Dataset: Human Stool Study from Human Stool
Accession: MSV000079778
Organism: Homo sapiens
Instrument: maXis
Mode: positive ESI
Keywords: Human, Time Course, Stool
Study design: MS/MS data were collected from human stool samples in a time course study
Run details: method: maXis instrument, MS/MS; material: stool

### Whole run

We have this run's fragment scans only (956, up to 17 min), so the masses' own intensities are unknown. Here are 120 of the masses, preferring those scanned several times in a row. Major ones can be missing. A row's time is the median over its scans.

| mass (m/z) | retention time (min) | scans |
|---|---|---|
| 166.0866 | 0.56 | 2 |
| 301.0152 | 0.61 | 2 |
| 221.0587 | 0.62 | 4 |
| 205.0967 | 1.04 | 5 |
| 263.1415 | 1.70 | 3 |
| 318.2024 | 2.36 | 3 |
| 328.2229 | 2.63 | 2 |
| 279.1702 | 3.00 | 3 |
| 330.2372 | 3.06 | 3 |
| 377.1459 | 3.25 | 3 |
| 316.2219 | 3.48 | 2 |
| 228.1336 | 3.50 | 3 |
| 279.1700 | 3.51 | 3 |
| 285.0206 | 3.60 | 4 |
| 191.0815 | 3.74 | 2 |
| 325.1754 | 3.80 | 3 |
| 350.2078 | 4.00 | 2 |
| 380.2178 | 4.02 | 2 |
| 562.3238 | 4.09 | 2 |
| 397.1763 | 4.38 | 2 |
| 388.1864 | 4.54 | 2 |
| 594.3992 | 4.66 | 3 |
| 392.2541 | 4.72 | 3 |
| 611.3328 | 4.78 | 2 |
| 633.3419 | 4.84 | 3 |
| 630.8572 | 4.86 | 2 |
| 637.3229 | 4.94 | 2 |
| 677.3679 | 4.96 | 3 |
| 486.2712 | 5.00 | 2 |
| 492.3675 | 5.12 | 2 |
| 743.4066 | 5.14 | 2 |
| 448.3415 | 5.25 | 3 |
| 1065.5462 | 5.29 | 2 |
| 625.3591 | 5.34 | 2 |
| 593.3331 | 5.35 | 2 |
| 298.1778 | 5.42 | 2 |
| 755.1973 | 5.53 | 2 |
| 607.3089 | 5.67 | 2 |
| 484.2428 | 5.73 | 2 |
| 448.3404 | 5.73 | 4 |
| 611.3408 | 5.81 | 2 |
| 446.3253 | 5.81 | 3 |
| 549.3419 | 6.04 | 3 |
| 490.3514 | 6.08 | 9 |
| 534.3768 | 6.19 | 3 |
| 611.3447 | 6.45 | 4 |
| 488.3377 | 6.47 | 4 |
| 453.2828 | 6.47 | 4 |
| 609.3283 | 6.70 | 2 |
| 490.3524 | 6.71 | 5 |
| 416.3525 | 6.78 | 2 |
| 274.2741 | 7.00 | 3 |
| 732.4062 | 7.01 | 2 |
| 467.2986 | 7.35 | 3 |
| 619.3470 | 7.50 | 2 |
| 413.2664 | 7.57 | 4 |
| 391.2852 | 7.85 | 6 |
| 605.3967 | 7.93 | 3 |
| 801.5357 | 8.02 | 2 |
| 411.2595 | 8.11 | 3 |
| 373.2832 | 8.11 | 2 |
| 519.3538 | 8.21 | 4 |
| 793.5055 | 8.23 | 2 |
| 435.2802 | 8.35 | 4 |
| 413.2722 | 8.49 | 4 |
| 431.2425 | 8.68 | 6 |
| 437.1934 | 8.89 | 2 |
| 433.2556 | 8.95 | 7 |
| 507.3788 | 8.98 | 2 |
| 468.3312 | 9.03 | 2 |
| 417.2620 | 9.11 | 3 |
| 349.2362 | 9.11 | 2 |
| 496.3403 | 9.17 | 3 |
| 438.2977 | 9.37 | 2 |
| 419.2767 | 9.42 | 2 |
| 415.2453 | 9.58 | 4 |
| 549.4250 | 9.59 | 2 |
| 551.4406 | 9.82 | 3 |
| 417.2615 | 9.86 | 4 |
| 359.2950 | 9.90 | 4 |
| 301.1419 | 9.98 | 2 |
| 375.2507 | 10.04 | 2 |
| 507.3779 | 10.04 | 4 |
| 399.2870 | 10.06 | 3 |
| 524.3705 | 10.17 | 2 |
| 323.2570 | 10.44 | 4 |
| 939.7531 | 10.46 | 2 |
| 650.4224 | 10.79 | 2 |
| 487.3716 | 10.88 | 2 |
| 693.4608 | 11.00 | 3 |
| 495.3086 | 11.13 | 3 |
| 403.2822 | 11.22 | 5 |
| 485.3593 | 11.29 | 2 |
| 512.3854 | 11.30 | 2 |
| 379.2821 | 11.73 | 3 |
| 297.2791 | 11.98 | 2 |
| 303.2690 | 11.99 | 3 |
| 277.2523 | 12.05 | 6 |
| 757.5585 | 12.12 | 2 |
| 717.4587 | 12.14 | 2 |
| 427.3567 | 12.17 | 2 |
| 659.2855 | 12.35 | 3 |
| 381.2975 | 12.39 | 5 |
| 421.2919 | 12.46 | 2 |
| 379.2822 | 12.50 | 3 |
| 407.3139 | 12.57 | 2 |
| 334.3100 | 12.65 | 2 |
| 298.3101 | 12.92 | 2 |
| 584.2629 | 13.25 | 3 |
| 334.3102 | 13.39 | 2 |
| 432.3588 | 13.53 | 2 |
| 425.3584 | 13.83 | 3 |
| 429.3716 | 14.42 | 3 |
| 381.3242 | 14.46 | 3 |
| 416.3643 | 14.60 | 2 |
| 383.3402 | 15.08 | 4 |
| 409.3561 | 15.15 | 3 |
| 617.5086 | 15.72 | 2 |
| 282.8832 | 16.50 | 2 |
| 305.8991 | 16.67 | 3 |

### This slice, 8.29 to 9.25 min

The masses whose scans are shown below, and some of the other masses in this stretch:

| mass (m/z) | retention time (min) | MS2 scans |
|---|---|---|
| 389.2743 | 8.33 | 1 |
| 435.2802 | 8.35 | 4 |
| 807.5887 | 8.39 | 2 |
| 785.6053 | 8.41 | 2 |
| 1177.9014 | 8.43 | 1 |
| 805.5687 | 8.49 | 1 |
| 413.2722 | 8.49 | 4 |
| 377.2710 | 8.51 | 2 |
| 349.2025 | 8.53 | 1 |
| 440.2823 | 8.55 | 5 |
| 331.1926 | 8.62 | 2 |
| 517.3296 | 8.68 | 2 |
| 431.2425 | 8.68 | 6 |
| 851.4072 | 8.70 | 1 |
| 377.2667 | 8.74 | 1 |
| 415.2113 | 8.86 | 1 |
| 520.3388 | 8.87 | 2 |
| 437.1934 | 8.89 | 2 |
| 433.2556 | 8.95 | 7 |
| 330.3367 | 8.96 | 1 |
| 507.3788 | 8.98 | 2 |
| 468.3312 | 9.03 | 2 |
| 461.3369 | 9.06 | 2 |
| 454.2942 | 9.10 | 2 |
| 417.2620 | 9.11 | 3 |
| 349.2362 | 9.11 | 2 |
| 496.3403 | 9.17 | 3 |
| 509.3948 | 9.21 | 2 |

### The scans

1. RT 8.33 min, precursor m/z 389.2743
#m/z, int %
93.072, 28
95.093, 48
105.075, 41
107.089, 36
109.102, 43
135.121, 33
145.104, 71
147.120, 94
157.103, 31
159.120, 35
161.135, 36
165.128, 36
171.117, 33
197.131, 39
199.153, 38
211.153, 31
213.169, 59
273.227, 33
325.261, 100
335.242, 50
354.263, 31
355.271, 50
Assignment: Losses from the precursor: 3 H2O to 335.242, CH2O2 + H2O to 325.261. Low-mass fragments fit 109.102 C8H13+.

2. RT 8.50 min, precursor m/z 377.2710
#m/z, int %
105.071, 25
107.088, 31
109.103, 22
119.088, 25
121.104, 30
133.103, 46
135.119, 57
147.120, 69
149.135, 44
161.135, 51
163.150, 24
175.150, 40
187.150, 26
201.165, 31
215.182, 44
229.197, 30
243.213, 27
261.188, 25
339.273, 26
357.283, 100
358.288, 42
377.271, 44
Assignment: Best ion formula, uncertain: C23H37O4+. A better scan would help confirm this.
Fragment ions: 377.271 = precursor; 261.188 = C17H25O2+ loss of C6H12O2; 243.213 = C18H27+ loss of C5H10O4; 229.197 = C17H25+ loss of C6H12O4; 215.182 = C16H23+ loss of C7H14O4; 201.165 = C15H21+ loss of C8H16O4; 187.150 = C14H19+ loss of C9H18O4; 175.150 = C13H19+; 163.150 = C12H19+; 161.135 = C12H17+; 135.119 = C10H15+; 133.103 = C10H13+; 105.071 = C8H9+

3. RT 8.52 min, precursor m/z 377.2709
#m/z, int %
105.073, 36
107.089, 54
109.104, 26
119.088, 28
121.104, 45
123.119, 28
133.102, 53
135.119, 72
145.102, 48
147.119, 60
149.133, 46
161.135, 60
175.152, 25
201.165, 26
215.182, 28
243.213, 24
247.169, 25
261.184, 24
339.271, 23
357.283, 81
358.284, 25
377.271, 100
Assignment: Best ion formula, uncertain: C23H37O4+. A better scan would help confirm this.
Fragment ions: 377.271 = precursor; 261.184 = C17H25O2+ loss of C6H12O2; 247.169 = C16H23O2+ loss of C7H14O2; 243.213 = C18H27+ loss of C5H10O4; 215.182 = C16H23+ loss of C7H14O4; 201.165 = C15H21+ loss of C8H16O4; 161.135 = C12H17+; 149.133 = C11H17+; 147.119 = C11H15+; 145.102 = C11H13+; 133.102 = C10H13+; 123.119 = C9H15+

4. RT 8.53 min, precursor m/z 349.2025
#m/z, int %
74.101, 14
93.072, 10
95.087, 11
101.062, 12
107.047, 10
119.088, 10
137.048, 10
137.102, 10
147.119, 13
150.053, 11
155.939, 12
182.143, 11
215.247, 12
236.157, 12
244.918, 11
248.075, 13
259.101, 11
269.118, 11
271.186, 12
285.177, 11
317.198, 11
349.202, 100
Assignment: Best ion formula, uncertain: C18H30NaO5+. Another ion of the same compound would help confirm this. Some main peaks are unassigned, so the spectrum may be mixed.

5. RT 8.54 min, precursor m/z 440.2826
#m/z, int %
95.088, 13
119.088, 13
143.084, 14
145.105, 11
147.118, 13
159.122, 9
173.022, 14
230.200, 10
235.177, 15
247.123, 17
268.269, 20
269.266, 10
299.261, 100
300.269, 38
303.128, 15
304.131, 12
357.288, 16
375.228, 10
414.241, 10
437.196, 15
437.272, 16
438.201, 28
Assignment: Tentative formulas, best first: C24H42NO4S+ 0.11.

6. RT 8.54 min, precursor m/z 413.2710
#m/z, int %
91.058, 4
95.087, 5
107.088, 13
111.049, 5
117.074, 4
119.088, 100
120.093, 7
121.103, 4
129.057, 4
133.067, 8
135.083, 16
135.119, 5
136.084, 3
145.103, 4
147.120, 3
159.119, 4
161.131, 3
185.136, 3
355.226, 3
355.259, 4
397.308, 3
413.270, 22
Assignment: Composition C24H38NaO4+; not identified further. A better scan would help confirm this. Some main peaks are unassigned, so the spectrum may be mixed.

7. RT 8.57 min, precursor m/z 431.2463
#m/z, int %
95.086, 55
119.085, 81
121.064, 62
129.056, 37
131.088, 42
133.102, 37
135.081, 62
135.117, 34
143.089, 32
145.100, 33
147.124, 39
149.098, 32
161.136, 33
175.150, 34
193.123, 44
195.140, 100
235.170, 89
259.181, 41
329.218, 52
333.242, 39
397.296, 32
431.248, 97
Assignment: Low-mass fragments fit 147.124 C5H15N4O+, 95.086 C7H11+.

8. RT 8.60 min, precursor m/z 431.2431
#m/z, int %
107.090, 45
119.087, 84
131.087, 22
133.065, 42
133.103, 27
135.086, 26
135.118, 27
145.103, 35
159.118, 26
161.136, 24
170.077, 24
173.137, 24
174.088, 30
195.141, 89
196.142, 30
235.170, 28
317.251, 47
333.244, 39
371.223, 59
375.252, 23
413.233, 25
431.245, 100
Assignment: Best ion formula, uncertain: C25H35O6+.
Fragment ions: 431.245 = precursor; 413.233 = C25H33O5+ loss of H2O; 375.252 = C23H35O4+ loss of C2O2; 371.223 = C23H31O4+ loss of C2H4O2; 333.244 = C21H33O3+ loss of C4H2O3; 317.251 = C21H33O2+ loss of C4H2O4; 235.170 = C15H23O2+ loss of C10H12O4; 195.141 = C12H19O2+; 159.118 = C12H15+; 145.103 = C11H13+; 135.118 = C10H15+; 133.065 = C9H9O+; 131.087 = C10H11+; 119.087 = C9H11+

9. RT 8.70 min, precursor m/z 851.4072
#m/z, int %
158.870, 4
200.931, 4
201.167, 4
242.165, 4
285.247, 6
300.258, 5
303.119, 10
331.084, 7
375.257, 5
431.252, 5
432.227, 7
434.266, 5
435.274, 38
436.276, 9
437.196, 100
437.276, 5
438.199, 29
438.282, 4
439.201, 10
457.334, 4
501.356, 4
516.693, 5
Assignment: Best ion formula, uncertain: C48H60NaO12+. A better scan would help confirm this.
Fragment ions: 375.257 = C23H35O4+

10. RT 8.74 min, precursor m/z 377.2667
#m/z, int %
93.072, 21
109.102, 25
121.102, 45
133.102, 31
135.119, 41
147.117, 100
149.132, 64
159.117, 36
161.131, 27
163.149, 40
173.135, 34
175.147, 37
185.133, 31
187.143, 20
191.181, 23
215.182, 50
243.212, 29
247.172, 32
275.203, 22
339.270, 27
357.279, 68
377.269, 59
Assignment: Best ion formula, uncertain: C23H37O4+.
Fragment ions: 377.269 = precursor; 275.203 = C18H27O2+ loss of C5H10O2; 247.172 = C16H23O2+ loss of C7H14O2; 243.212 = C18H27+ loss of C5H10O4; 215.182 = C16H23+ loss of C7H14O4; 191.181 = C14H23+ loss of C9H14O4; 185.133 = C14H17+ loss of C9H20O4; 175.147 = C13H19+; 163.149 = C12H19+; 159.117 = C12H15+; 149.132 = C11H17+; 147.117 = C11H15+; 135.119 = C10H15+; 133.102 = C10H13+; 121.102 = C9H13+; 109.102 = C8H13+

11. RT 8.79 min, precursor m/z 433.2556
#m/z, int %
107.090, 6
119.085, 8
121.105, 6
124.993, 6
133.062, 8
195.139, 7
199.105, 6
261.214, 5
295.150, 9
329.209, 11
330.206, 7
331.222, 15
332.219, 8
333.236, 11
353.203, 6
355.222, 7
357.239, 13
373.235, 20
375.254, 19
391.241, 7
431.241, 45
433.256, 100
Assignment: Best ion formula, uncertain: C23H38NaO6+.
Fragment ions: 433.256 = precursor; 373.235 = C21H34NaO4+ loss of C2H4O2; 355.222 = C21H32NaO3+ loss of C2H6O3; 331.222 = C19H32NaO3+ loss of C4H6O3; 295.150 = C14H24NaO5+ loss of C9H14O; 195.139 = C12H19O2+; 133.062 = C7H10NaO+

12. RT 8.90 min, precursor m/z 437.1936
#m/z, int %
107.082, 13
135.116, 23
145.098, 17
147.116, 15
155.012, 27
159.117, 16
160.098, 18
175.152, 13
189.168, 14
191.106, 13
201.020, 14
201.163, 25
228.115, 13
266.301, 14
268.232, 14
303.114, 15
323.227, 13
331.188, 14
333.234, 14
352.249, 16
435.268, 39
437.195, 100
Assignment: Best ion formula, uncertain: C24H30NaO6+. Another ion of the same compound would help confirm this.

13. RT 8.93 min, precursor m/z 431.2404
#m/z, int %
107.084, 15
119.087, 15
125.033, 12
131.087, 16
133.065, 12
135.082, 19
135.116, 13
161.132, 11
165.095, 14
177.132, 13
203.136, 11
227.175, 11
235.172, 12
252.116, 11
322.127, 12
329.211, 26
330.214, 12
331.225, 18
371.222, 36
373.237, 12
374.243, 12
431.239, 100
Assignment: Losses from the precursor: C2H4O2 to 371.222.

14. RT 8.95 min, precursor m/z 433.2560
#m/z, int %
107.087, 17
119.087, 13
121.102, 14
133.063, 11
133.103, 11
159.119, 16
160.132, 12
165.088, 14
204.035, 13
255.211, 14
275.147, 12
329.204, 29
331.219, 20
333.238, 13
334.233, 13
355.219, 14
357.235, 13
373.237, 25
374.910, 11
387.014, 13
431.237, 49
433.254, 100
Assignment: Losses from the precursor: C2H4O2 to 373.237. Low-mass fragments fit 107.087 C8H11+.

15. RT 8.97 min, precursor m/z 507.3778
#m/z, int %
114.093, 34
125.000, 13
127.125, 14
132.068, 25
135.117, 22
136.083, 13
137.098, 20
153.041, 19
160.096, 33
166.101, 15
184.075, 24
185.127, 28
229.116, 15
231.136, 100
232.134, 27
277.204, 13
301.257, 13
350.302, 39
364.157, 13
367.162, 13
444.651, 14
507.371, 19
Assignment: Low-mass fragments fit 137.098 C9H13O+, 127.125 C7H15N2+. Tentative formulas, best first: C29H51N2O5+ 0.27.

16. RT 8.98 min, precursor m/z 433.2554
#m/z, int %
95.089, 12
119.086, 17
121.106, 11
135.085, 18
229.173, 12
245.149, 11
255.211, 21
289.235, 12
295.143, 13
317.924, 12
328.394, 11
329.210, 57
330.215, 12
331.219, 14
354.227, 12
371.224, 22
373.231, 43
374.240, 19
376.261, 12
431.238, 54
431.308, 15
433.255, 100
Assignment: Best ion formula, uncertain: C23H38NaO6+.

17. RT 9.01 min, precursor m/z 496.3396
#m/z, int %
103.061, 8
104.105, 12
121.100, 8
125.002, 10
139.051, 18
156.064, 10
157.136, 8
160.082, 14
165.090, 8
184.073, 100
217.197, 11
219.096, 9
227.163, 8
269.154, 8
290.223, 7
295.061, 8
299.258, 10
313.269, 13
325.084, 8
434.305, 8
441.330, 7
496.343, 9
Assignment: Composition C24H51NO7P+; not identified further. Likely class: Glycerophospholipids.
Fragment ions: 496.343 = precursor; 441.330 = C22H50O6P+ loss of C2HNO; 434.305 = C22H45NO5P+ loss of C2H6O2; 299.258 = C18H35O3+ loss of C6H16NO4P; 227.163 = C13H23O3+; 217.197 = C16H25+; 184.073 = C5H15NO4P+; 165.090 = C10H13O2+; 139.051 = C4H12O3P+; 125.002 = C2H6O4P+; 121.100 = C9H13+

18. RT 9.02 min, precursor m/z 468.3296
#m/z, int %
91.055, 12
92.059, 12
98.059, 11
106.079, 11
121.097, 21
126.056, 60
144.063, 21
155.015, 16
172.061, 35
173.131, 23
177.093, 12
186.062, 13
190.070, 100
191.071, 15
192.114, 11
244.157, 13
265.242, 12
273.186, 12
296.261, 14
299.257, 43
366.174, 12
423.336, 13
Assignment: Best ion formula, uncertain: C26H46NO6+. A better scan would help confirm this.
Fragment ions: 299.257 = C18H35O3+ loss of C8H11NO3; 296.261 = C18H34NO2+ loss of C8H12O4; 244.157 = C12H22NO4+; 190.070 = C7H12NO5+; 177.093 = C11H13O2+; 173.131 = C13H17+; 172.061 = C7H10NO4+; 126.056 = C6H8NO2+; 98.059 = C5H8NO+; 91.055 = C7H7+

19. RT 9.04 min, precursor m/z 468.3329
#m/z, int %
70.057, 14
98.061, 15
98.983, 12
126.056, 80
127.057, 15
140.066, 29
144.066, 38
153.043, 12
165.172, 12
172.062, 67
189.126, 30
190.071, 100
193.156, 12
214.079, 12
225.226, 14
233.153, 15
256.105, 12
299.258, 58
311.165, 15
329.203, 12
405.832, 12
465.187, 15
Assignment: Best ion formula, uncertain: C26H46NO6+.
Fragment ions: 299.258 = C18H35O3+ loss of C8H11NO3; 233.153 = C15H21O2+; 190.071 = C7H12NO5+; 189.126 = C13H17O+; 172.062 = C7H10NO4+; 144.066 = C6H10NO3+; 126.056 = C6H8NO2+; 98.061 = C5H8NO+

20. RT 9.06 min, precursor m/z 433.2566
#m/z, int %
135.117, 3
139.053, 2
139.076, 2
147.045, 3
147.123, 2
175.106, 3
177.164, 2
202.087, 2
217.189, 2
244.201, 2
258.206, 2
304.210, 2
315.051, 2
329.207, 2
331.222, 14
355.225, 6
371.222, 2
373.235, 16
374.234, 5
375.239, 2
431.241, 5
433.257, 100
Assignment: Best ion formula, uncertain: C23H38NaO6+.
Fragment ions: 433.257 = precursor; 373.235 = C21H34NaO4+ loss of C2H4O2; 331.222 = C19H32NaO3+ loss of C4H6O3; 329.207 = C19H30NaO3+ loss of C4H8O3; 177.164 = C13H21+; 147.045 = C9H7O2+; 139.076 = C8H11O2+; 135.117 = C10H15+

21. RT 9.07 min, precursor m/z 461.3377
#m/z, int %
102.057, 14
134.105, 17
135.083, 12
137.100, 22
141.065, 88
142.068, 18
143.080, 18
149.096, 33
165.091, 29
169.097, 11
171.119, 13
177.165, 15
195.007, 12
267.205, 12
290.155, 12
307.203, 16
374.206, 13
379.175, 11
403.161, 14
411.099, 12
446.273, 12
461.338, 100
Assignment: Low-mass fragments fit 102.057 C4H8NO2+. Tentative formulas, best first: C27H45N2O4+ 0.16.

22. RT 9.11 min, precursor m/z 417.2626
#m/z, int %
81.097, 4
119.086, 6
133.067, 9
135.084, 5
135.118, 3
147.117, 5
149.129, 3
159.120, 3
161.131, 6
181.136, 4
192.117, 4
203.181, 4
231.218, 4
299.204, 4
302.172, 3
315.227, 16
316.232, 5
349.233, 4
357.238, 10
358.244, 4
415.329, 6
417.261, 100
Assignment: Best ion formula, uncertain: C23H38NaO5+. A better scan would help confirm this.
Fragment ions: 417.261 = precursor; 357.238 = C21H34NaO3+ loss of C2H4O2; 349.233 = C19H34NaO4+ loss of C4H4O; 315.227 = C19H32NaO2+ loss of C4H6O3; 299.204 = C20H27O2+; 203.181 = C15H23+; 147.117 = C11H15+; 135.118 = C10H15+; 133.067 = C9H9O+; 119.086 = C9H11+

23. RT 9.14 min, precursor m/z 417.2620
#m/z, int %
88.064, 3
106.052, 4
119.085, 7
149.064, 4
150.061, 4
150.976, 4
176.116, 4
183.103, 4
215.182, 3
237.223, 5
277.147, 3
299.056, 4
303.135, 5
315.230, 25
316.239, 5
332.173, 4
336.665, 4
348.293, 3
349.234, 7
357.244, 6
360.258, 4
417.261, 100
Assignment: Best ion formula, uncertain: C23H38NaO5+. A better scan would help confirm this.

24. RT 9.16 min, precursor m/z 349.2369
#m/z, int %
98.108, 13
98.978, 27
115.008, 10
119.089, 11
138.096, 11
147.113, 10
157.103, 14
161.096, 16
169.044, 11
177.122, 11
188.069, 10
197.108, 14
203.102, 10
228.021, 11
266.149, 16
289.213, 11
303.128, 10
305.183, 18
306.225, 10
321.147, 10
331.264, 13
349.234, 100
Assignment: Best ion formula, uncertain: C21H33O4+.

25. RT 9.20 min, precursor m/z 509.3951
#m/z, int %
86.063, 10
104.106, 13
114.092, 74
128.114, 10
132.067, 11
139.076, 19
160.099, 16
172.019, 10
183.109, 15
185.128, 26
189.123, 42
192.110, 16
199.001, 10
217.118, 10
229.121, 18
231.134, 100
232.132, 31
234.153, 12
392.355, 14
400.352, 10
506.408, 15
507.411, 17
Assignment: Low-mass fragments fit 104.106 C5H14NO+. Tentative formulas, best first: C29H53N2O5+ 0.23.

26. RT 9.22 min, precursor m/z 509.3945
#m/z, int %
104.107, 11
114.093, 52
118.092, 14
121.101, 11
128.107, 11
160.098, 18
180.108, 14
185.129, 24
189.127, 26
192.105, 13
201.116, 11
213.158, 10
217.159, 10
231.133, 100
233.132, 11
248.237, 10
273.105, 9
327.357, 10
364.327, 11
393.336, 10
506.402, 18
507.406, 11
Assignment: Low-mass fragments fit 104.107 C5H14NO+.

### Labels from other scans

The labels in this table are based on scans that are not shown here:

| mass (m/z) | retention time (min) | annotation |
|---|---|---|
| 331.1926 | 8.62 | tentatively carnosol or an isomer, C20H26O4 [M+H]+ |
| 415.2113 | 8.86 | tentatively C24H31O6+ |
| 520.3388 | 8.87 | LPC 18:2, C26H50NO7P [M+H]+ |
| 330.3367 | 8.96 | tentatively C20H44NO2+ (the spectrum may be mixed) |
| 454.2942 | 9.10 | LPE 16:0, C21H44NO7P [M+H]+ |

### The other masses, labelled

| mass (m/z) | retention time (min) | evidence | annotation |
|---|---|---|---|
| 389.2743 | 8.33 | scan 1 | unassigned |
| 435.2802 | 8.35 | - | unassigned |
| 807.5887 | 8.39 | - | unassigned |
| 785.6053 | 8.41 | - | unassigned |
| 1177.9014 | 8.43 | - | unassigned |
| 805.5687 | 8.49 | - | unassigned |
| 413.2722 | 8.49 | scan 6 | probably C24H38NaO4+ (the spectrum may be mixed) |
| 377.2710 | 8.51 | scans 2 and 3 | tentatively C23H37O4+ |
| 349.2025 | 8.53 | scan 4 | tentatively C18H30NaO5+ (the spectrum may be mixed) |
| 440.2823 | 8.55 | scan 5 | unassigned |
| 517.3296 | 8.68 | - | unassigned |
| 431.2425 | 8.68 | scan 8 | tentatively C25H35O6+ |
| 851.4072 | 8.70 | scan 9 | tentatively C48H60NaO12+ |
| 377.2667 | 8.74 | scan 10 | tentatively C23H37O4+ |
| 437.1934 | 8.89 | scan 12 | tentatively C24H30NaO6+ |
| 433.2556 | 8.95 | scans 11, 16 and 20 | tentatively C23H38NaO6+ |
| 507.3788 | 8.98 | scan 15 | unassigned |
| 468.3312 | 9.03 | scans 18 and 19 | tentatively C26H46NO6+ |
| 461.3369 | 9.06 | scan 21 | unassigned |
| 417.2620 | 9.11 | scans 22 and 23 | tentatively C23H38NaO5+ |
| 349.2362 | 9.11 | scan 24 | tentatively C21H33O4+ |
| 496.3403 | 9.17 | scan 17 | C24H51NO7P+ |
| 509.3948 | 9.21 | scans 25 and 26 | unassigned |